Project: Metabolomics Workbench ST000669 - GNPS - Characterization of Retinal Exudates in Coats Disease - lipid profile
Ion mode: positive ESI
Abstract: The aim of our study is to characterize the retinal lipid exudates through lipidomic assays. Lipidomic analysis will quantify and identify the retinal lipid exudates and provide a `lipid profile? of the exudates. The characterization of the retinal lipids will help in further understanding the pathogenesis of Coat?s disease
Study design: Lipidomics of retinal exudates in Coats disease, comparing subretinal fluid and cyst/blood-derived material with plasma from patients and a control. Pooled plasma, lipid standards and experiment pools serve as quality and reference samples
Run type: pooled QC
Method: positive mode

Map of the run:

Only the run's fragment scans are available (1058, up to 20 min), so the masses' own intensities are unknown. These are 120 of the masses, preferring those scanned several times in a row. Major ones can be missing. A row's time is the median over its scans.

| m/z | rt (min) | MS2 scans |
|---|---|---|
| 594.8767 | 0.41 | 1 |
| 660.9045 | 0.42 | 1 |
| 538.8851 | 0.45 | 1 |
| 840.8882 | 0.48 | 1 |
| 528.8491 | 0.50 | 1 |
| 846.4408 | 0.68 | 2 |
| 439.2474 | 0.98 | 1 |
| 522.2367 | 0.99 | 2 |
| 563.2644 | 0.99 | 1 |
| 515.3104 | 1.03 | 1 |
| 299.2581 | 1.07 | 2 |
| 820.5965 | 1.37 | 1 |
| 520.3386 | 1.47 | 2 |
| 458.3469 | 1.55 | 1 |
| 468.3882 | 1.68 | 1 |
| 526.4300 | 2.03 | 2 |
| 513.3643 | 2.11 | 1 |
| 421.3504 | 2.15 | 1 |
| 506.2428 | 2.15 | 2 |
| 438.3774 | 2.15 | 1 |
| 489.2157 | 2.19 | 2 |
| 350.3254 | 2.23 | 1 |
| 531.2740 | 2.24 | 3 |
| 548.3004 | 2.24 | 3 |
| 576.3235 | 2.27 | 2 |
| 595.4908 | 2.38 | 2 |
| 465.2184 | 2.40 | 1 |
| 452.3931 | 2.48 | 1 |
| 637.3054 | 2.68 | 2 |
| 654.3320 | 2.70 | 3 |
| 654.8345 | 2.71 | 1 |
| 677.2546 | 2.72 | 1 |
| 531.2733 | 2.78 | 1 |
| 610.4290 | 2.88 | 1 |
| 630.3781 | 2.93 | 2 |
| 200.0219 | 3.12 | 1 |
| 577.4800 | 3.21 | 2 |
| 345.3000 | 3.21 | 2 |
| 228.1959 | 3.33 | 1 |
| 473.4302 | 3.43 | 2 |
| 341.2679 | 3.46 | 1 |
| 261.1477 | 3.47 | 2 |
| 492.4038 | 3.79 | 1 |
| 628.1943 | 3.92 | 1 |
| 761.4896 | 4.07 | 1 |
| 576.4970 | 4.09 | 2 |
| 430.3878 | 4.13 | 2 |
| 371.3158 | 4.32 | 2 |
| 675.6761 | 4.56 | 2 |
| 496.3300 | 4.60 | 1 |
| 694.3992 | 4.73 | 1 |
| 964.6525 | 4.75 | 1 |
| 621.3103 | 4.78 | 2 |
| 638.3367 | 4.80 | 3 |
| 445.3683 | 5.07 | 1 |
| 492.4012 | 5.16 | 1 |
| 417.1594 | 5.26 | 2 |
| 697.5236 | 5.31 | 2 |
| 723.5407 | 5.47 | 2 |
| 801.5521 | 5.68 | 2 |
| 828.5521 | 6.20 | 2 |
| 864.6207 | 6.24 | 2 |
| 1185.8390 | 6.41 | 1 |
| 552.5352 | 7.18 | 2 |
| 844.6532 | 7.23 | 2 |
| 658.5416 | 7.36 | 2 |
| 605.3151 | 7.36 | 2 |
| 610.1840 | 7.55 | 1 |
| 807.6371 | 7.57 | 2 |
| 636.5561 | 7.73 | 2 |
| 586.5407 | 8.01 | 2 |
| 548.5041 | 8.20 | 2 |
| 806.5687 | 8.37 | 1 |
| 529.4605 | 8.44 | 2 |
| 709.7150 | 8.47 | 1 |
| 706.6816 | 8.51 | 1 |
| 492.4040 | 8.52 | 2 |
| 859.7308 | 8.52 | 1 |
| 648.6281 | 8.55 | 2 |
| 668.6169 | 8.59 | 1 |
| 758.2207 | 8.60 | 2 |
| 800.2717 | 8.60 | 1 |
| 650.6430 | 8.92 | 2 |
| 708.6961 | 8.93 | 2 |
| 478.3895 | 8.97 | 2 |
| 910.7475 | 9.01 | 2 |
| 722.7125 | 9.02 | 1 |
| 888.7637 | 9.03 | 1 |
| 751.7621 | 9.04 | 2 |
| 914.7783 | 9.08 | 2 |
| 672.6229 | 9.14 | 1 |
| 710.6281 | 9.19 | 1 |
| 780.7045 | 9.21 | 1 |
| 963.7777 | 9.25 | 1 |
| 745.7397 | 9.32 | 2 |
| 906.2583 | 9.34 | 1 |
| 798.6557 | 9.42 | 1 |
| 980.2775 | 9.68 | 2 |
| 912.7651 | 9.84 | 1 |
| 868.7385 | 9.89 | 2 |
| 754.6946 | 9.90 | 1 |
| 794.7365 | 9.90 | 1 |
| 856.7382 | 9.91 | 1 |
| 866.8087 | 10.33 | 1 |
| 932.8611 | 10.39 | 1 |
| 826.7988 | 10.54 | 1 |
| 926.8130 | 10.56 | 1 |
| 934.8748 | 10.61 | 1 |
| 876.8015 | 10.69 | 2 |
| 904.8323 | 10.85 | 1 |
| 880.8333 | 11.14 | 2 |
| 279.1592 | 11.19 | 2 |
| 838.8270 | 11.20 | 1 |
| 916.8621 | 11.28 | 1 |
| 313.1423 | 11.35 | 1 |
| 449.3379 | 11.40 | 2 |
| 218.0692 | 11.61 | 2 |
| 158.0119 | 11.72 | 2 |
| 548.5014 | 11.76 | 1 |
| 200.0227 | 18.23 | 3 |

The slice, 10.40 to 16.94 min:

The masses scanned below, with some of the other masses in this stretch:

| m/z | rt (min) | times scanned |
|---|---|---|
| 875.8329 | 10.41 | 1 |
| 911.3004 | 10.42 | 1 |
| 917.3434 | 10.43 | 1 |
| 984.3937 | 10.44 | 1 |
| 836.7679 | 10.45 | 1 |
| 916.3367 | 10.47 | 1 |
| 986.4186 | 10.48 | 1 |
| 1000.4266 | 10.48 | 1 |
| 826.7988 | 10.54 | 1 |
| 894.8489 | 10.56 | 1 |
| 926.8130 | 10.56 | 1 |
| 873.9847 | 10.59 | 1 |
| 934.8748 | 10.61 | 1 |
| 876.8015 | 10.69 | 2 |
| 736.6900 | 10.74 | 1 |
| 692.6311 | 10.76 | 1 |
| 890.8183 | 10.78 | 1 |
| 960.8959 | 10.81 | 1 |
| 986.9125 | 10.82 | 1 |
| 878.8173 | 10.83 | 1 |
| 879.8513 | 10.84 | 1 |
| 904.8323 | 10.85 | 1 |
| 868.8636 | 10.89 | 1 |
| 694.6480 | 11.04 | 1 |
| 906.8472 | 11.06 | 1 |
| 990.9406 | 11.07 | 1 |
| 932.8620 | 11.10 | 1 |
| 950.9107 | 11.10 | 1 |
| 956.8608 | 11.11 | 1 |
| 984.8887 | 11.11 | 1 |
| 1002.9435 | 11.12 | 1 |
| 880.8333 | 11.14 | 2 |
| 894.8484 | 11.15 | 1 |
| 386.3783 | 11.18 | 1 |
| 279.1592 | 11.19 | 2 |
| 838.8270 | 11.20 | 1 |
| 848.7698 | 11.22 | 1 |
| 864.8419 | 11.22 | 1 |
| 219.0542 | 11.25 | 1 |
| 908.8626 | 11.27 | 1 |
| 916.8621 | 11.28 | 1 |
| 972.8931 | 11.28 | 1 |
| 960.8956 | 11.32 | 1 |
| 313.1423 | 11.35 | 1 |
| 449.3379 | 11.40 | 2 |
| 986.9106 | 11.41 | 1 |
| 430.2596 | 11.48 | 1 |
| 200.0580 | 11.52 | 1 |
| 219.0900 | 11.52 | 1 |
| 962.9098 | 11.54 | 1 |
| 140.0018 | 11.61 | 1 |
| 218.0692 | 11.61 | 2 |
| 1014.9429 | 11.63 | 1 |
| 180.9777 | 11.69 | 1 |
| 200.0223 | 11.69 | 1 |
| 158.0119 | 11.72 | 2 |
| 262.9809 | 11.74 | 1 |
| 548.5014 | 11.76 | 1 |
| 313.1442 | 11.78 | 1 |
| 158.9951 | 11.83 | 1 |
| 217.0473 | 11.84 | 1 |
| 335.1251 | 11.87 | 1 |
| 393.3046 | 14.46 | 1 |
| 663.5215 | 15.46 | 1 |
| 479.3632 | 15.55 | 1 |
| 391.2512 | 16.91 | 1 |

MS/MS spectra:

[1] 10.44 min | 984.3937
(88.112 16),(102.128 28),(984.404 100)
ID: Low-mass fragments fit 102.128 C6H16N+, 88.112 C5H14N+.

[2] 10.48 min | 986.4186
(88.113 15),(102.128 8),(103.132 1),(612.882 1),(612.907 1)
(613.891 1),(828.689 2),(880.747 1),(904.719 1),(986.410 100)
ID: Low-mass fragments fit 102.128 C6H16N+, 88.113 C5H14N+.

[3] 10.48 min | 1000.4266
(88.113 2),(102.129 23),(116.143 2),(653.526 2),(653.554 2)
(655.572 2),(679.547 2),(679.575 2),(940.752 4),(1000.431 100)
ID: Low-mass fragments fit 116.143 C7H18N+, 102.129 C6H16N+, 88.113 C5H14N+.

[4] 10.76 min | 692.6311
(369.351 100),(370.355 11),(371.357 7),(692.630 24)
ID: CE 20:3, C47H78O2, [M+NH4]+; cholesteryl ester by its class-specific fragments.
Assigned peaks: 369.351 C27H45+; 692.630 C47H82NO2+ (precursor)

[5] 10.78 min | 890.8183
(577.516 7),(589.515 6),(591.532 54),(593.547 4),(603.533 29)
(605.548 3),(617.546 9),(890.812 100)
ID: triacylglycerol; TG 53:2; C56H104O6; [M+NH4]+.
Assigned peaks: 577.516 C37H69O4+; 589.515 C38H69O4+; 591.532 C38H71O4+; 593.547 C38H73O4+; 603.533 C39H71O4+; 605.548 C39H73O4+; 617.546 C40H73O4+; 890.812 C56H108NO6+ (precursor)

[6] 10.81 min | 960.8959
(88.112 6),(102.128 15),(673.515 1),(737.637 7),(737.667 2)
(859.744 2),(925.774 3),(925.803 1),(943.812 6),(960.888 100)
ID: Best ion formula, uncertain: C61H118NO6+.
Assigned peaks: 737.667 C46H89O6+; 960.888 C61H118NO6+ (precursor)

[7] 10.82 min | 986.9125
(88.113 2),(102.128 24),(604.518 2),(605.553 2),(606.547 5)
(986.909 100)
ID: Best ion formula, uncertain: C63H120NO6+. Class: Glycerolipids.
Assigned peaks: 605.553 C39H73O4+; 606.547 C38H72NO4+; 986.909 C63H120NO6+ (precursor)

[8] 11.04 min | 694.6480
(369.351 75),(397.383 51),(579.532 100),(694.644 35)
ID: cholesteryl ester; CE 20:2; C47H80O2; [M+NH4]+. Double-bond position and branching are not determined.
Assigned peaks: 369.351 C27H45+; 397.383 C29H49+; 694.644 C47H84NO2+ (precursor)

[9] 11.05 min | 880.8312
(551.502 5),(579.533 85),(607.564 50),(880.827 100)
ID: Lipid: TG 52:0 (C55H106O6, [M+NH4]+).
Assigned peaks: 551.502 C35H67O4+; 579.533 C37H71O4+; 607.564 C39H75O4+; 880.827 C55H110NO6+ (precursor)

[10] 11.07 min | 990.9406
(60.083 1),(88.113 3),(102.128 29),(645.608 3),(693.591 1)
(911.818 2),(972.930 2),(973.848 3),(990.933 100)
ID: Low-mass fragments fit 102.128 C6H16N+, 88.113 C5H14N+.

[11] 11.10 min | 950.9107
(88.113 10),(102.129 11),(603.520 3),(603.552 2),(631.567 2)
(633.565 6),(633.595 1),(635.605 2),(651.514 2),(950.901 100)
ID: Low-mass fragments fit 102.129 C6H16N+, 88.113 C5H14N+.

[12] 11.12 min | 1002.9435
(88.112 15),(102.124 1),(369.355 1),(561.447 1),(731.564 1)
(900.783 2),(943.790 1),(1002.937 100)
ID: Best ion formula, uncertain: C64H124NO6+.

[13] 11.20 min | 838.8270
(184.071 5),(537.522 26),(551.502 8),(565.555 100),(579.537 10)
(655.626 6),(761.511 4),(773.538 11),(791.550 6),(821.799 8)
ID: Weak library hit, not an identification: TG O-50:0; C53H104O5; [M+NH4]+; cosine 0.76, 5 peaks.

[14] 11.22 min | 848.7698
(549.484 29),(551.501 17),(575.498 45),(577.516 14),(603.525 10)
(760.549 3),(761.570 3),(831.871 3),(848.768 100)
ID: The ion is C53H102NO6+. Class: Glycerolipids.
Assigned peaks: 549.484 C35H65O4+; 551.501 C35H67O4+; 577.516 C37H69O4+; 603.525 C38H69NO4+•; 848.768 C53H102NO6+ (precursor)

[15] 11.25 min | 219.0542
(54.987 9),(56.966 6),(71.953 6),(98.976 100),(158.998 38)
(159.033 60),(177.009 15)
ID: Reads as metal adduct ion.

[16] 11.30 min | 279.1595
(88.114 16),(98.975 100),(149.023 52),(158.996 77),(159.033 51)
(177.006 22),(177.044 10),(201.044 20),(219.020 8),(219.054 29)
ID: Likely calcium adduct ion: CaC10H27N2O4+.

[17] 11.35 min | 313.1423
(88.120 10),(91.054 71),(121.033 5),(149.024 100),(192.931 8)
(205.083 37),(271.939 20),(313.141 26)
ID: Tentatively Benzyl butyl phthalate, CCCCOC(=O)c1ccccc1C(=O)OCc1ccccc1 or a related isomer (C19H20O4, [M+H]+). This spectrum alone may not be enough to confirm it.
Assigned peaks: 91.054 C7H7+; 149.024 C8H5O3+ (loss of C11H16O); 313.141 C19H21O4+ (precursor)

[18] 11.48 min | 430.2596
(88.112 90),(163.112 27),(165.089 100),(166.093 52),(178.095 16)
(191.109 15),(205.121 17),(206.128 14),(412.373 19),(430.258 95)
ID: Low-mass fragments fit 163.112 C11H15O+, 88.112 C5H14N+.

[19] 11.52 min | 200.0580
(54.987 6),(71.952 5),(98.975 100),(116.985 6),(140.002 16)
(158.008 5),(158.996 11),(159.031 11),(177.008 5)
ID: Likely calcium adduct ion: CaC7H14NO3+.

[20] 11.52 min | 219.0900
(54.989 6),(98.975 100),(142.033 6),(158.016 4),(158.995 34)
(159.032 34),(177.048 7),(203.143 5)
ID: Reads as metal adduct ion.

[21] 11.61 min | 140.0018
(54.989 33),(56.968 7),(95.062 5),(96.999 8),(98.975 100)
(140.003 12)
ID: Reads as inorganic or metal-containing ion.

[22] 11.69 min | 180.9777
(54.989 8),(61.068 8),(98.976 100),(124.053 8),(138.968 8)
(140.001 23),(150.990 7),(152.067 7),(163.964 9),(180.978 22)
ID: Reads as inorganic or metal-containing ion.

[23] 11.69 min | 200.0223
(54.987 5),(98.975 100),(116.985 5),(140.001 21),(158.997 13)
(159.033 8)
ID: Likely calcium adduct ion: CaC6H10NO4+.

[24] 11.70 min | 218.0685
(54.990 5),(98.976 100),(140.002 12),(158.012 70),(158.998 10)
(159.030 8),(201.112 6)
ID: Likely calcium adduct ion: CaC5H17NO4Na+.

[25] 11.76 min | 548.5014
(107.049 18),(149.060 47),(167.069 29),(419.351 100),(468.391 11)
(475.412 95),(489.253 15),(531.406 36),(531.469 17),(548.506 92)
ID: [M+NH4]+ of C35H62O3; probably Irganox 1076, CCCCCCCCCCCCCCCCCCOC(=O)CCc1cc(C(C)(C)C)c(O)c(C(C)(C)C)c1 or a near isomer. Class: Fatty Acyls.
Chance of each structure for C35H62O3 [M+NH4]+: Irganox 1076, CCCCCCCCCCCCCCCCCCOC(=O)CCc1cc(C(C)(C)C)c(O)c(C(C)(C)C)c1, p=0.37; octadecyl 3-(2,3-ditert-butyl-4-hydroxyphenyl)propanoate, CCCCCCCCCCCCCCCCCCOC(=O)CCc1ccc(O)c(C(C)(C)C)c1C(C)(C)C, p=0.03; other, p=0.60
Assigned peaks: 107.049 C7H7O+; 149.060 C9H9O2+; 167.069 C9H11O3+; 419.351 C27H47O3+ (loss of C8H19N); 475.412 C31H55O3+ (loss of C4H11N); 548.506 C35H66NO3+ (precursor)

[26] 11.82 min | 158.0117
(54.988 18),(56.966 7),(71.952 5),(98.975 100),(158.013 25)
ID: Reads as inorganic or metal-containing ion.

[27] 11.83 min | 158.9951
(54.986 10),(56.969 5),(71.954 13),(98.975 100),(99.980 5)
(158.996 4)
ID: Reads as inorganic or metal-containing ion.

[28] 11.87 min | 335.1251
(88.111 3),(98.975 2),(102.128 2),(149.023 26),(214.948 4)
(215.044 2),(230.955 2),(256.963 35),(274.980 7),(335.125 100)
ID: Best ion formula, uncertain: C19H20NaO4+. This ion alone may not settle the call.

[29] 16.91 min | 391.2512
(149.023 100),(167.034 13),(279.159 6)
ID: Formula candidates: C20H39O5S+, score 0.28.

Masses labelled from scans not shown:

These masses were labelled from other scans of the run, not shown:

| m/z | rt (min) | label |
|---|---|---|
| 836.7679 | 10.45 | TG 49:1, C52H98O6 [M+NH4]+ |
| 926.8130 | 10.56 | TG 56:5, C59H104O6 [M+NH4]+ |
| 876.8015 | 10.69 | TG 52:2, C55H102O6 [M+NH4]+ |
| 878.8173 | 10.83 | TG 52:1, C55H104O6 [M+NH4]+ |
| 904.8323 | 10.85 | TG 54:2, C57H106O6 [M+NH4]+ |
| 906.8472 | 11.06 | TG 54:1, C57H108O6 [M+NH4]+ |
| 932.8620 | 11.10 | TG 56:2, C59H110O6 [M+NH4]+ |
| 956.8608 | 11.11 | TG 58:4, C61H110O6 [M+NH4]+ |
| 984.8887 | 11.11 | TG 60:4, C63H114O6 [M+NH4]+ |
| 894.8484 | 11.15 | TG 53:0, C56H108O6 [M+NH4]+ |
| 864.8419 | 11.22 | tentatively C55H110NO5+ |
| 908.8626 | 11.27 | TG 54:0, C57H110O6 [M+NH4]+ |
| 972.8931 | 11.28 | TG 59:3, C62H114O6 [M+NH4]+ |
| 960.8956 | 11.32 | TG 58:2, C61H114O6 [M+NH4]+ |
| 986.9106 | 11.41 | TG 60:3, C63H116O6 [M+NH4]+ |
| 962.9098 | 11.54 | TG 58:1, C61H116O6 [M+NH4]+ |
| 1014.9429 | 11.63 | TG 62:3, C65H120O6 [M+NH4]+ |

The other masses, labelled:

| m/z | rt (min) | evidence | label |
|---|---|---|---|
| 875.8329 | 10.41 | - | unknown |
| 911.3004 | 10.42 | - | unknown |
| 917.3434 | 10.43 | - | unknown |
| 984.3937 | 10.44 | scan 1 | unknown |
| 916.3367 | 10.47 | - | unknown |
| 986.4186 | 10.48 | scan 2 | unknown |
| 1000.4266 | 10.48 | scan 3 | unknown |
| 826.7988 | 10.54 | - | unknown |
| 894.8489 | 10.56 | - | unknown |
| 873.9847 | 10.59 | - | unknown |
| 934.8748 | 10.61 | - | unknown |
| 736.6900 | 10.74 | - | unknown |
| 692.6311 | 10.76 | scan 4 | CE 20:3, C47H78O2 [M+NH4]+ |
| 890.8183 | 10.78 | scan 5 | TG 53:2, C56H104O6 [M+NH4]+ |
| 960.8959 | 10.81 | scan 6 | tentatively C61H118NO6+ |
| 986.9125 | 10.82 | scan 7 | tentatively C63H120NO6+ |
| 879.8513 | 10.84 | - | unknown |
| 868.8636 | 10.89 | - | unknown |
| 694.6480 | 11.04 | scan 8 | CE 20:2, C47H80O2 [M+NH4]+ |
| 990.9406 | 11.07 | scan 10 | unknown |
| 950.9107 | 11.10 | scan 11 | unknown |
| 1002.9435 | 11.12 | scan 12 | tentatively C64H124NO6+ |
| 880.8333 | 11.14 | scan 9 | TG 52:0, C55H106O6 [M+NH4]+ |
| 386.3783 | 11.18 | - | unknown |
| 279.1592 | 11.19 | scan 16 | probably a calcium adduct ion |
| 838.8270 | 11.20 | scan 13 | unknown |
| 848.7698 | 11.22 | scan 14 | C53H102NO6+ |
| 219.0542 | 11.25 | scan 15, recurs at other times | probably a metal adduct ion (perhaps background, or a peak's tail) |
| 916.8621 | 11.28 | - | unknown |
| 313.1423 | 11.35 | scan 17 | tentatively Benzyl butyl phthalate or an isomer, C19H20O4 [M+H]+, usually a lab contaminant |
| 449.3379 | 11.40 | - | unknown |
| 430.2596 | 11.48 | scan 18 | unknown |
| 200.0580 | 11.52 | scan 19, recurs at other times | probably a calcium adduct ion (perhaps background, or a peak's tail) |
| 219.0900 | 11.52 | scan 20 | probably a metal adduct ion |
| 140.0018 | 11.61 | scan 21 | probably an inorganic or metal-containing ion |
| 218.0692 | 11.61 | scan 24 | probably a calcium adduct ion |
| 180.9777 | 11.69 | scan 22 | probably an inorganic or metal-containing ion |
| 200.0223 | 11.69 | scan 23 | probably a calcium adduct ion |
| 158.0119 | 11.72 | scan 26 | probably an inorganic or metal-containing ion |
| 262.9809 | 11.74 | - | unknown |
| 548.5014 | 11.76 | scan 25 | likely Irganox 1076 or an isomer, C35H62O3 [M+NH4]+, usually a lab contaminant |
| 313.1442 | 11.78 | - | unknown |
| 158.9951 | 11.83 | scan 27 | probably an inorganic or metal-containing ion |
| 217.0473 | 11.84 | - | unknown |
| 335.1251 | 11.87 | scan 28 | tentatively C19H20NaO4+ |
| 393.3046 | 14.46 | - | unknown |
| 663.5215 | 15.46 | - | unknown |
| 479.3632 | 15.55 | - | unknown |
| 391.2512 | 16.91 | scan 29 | unknown |